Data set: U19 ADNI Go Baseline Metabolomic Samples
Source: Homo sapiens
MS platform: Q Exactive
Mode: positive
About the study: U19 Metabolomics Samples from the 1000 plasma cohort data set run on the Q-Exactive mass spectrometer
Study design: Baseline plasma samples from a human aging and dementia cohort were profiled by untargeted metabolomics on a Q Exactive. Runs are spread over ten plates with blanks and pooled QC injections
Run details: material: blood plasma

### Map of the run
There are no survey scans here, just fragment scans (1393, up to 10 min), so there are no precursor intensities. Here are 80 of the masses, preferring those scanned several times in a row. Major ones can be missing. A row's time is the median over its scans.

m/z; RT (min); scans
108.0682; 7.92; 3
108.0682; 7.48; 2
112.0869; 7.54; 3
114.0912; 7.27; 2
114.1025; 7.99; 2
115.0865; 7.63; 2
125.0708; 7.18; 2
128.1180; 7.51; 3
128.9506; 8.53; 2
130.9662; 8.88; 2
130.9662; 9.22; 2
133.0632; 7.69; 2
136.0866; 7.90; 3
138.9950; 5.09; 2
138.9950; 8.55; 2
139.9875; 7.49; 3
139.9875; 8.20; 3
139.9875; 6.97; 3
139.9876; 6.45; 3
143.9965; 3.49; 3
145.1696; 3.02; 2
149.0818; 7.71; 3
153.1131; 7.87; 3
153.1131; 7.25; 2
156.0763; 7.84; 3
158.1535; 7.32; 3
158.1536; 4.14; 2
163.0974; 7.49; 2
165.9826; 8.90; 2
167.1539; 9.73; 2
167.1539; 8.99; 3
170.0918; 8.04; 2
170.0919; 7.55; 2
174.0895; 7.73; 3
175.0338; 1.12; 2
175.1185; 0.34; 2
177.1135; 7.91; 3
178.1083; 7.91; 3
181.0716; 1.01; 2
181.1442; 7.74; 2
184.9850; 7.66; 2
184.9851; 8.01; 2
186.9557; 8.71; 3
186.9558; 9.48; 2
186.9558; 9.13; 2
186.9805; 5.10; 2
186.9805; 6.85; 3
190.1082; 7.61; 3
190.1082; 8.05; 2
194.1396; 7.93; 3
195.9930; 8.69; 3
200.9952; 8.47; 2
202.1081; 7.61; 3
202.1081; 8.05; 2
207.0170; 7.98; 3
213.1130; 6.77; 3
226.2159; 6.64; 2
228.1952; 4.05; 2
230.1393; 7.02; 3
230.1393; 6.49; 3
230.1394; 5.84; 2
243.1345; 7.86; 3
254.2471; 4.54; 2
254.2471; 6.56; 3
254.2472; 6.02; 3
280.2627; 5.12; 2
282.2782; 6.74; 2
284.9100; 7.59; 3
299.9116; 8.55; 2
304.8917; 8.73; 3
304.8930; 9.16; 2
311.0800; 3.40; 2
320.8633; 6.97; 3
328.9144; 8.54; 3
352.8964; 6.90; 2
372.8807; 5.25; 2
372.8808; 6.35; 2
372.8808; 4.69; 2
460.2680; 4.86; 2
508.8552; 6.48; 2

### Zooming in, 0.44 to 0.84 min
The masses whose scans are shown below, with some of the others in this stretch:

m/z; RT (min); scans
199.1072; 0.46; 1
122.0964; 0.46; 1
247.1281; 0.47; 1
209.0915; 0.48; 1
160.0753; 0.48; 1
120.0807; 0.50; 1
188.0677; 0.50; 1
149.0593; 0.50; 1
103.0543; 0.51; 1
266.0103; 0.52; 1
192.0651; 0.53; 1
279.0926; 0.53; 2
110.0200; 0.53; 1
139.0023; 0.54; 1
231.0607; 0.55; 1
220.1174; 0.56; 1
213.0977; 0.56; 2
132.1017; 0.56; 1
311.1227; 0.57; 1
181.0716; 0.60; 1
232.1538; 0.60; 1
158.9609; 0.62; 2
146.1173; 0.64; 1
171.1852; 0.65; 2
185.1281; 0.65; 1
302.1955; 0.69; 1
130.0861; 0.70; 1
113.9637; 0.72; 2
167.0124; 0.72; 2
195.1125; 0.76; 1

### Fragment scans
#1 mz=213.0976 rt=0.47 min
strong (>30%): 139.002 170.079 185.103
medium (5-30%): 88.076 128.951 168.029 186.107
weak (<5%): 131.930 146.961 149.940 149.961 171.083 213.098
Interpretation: Tentatively CN(C=O)c1c(N)n(C)c(=O)n(C)c1=O (C8H12N4O3, [M+H]+).
Assigned peaks: m/z 88.076 C4H10NO+; m/z 170.079 C6H10N4O2+•; m/z 185.103 C7H13N4O2+ (loss of CO); m/z 213.098 C8H13N4O3+ (precursor)
Possible structures for C8H12N4O3 [M+H]+ (probability): CN(C=O)c1c(N)n(C)c(=O)n(C)c1=O 0.62; not listed 0.38

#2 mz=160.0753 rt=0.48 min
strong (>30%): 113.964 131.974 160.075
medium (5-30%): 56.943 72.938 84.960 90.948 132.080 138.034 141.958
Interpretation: Composition C10H10NO+; not identified further. A better scan would help confirm this. Some main peaks are unassigned, so the spectrum may be mixed.

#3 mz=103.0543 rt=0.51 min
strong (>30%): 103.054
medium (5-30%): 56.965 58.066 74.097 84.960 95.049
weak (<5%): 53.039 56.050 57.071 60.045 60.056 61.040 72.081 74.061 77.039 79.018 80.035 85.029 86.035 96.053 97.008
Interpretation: Tentative composition C8H7+. This spectrum alone may not be enough to confirm it.

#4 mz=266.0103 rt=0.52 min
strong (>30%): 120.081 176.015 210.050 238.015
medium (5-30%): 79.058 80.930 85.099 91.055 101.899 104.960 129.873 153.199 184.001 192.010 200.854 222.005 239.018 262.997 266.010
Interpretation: Likely iron adduct ion: FeC10H12NO4+. A better scan would help confirm this.

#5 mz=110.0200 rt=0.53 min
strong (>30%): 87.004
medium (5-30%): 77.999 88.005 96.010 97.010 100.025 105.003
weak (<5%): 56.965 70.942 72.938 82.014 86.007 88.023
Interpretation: Reads as inorganic or metal-containing ion.

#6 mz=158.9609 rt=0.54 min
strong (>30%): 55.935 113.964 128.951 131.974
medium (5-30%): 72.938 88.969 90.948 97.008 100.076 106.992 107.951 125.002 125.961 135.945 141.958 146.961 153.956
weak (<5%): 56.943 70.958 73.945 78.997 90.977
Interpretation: Reads as inorganic or metal-containing ion.

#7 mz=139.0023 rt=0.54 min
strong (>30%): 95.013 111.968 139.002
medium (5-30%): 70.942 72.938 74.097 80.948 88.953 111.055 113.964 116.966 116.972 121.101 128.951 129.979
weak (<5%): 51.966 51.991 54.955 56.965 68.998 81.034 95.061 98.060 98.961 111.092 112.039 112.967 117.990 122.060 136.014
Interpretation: Tentative composition C6H3O4+. Possibly formed in the source.

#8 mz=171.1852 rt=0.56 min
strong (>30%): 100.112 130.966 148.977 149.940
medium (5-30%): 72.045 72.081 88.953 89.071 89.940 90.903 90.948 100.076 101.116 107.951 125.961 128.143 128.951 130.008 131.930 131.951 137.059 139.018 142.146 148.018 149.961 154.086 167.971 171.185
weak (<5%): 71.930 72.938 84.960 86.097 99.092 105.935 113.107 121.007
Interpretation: Likely formula C10H22N2 ([M+H]+, ion C10H23N2+). Some main peaks are unassigned, so the spectrum may be mixed.

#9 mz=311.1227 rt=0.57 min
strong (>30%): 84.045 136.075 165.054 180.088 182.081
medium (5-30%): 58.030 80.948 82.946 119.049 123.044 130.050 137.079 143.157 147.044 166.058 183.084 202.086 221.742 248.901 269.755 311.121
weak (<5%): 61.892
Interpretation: C14H18N2O6, seen as [M+H]+; assigned to Glutamyltyrosine, NC(CCC(=O)NC(Cc1ccc(O)cc1)C(=O)O)C(=O)O.
Assigned peaks: m/z 84.045 C4H6NO+; m/z 119.049 C8H7O+; m/z 123.044 C7H7O2+; m/z 130.050 C5H8NO3+ (*C(=O)CCC(N)C(=O)O); m/z 136.075 C8H10NO+ tyrosine immonium; m/z 147.044 C9H7O2+; m/z 165.054 C9H9O3+ (*C(Cc1ccc(O)cc1)C(=O)O); m/z 182.081 C9H12NO3+ (*NC(Cc1ccc(O)cc1)C(=O)O); m/z 202.086 C12H12NO2+; m/z 311.121 C14H19N2O6+ (precursor)
Possible structures for C14H18N2O6 [M+H]+ (probability): Glutamyltyrosine, NC(CCC(=O)NC(Cc1ccc(O)cc1)C(=O)O)C(=O)O 0.92; not listed 0.08

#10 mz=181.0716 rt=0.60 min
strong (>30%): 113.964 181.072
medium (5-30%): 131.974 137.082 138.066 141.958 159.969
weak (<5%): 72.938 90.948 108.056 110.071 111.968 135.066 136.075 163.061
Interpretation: Composition C7H9N4O2+; not identified further.

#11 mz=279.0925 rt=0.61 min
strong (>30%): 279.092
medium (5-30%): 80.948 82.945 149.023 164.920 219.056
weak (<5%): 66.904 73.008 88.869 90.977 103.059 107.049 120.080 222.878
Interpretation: Fragments with one fitting formula: 120.080 C8H10N+.

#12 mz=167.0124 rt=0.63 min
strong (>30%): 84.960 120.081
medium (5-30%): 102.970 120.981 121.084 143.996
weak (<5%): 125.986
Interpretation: Likely calcium adduct ion: CaC5H7N2O2+.

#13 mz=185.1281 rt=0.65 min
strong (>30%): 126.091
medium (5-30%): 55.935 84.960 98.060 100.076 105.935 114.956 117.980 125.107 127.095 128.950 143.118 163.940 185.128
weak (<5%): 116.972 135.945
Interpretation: Likely formula C9H16N2O2 ([M+H]+, ion C9H17N2O2+). A better scan would help confirm this.
Assigned peaks: m/z 98.060 C5H8NO+ (loss of C4H9NO); m/z 100.076 C5H10NO+ (loss of C4H7NO); m/z 125.107 C7H13N2+ (loss of C2H4O2); m/z 126.091 C7H12NO+ (loss of C2H5NO); m/z 143.118 C7H15N2O+ (loss of C2H2O); m/z 185.128 C9H17N2O2+ (precursor)
Possible structures for C9H16N2O2 [M+H]+ (probability): N-[3-(2-oxopyrrolidin-1-yl)propyl]acetamide, CC(=O)NCCCN1CCCC1=O 0.41; not listed 0.59

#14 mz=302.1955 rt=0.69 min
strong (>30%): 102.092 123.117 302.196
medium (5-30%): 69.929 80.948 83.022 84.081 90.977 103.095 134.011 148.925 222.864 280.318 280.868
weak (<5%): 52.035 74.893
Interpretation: Tentative composition C15H28NO5+. A better scan would help confirm this.
Assigned peaks: m/z 84.081 C5H10N+; m/z 102.092 C5H12NO+; m/z 123.117 C9H15+; m/z 302.196 C15H28NO5+ (precursor)

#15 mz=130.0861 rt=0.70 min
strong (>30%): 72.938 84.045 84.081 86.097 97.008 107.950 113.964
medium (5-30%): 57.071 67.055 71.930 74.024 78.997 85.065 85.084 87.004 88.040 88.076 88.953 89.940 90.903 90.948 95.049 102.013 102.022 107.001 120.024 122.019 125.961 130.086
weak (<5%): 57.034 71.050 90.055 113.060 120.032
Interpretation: Composition C6H12NO2+; not identified further. Some main peaks are unassigned, so the spectrum may be mixed.

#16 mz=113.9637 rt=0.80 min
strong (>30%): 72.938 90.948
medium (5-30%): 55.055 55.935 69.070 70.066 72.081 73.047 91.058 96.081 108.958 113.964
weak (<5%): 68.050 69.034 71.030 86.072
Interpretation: Likely iron adduct ion: FeC2H4NO+.

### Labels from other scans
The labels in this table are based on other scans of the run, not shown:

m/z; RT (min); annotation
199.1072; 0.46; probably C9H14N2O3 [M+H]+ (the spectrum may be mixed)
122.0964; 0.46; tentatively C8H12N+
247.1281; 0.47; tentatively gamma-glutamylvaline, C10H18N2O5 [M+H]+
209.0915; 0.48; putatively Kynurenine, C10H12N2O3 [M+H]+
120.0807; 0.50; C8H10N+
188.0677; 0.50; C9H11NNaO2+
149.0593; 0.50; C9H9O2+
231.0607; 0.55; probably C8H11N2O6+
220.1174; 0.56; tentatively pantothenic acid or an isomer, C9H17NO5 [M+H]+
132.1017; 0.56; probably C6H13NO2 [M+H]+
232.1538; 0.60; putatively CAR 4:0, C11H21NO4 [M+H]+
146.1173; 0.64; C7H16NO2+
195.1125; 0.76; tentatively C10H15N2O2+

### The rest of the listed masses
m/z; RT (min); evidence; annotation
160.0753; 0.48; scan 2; probably C10H10NO+ (the spectrum may be mixed)
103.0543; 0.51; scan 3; tentatively C8H7+
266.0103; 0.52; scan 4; probably an iron adduct ion
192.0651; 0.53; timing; probably [M+H-NH3]+ of the molecule that gives 209.0915 (putatively Kynurenine)
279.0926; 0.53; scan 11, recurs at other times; unlabelled (perhaps background, or a peak's tail)
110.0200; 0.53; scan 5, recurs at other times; probably an inorganic or metal-containing ion (perhaps background, or a peak's tail)
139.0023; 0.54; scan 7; tentatively C6H3O4+
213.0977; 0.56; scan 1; tentatively CN(C=O)c1c(N)n(C)c(=O)n(C)c1=O, C8H12N4O3 [M+H]+
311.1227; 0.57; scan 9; Glutamyltyrosine, C14H18N2O6 [M+H]+
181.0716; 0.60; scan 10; probably C7H9N4O2+
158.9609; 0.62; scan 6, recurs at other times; probably an inorganic or metal-containing ion (perhaps background, or a peak's tail)
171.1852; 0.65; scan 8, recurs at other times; probably C10H22N2 [M+H]+ (the spectrum may be mixed) (perhaps background, or a peak's tail)
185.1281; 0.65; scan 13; probably C9H16N2O2 [M+H]+
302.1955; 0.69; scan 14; tentatively C15H28NO5+
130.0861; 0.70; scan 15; probably C6H12NO2+ (the spectrum may be mixed)
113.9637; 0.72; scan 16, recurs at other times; probably an iron adduct ion (perhaps background, or a peak's tail)
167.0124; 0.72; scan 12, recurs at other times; probably a calcium adduct ion (perhaps background, or a peak's tail)

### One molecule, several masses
- At 0.48 min, 2 masses probably come from one molecule, putatively Kynurenine (C10H12N2O3): 209.0915 [M+H]+ and 192.0651 [M+H-NH3]+.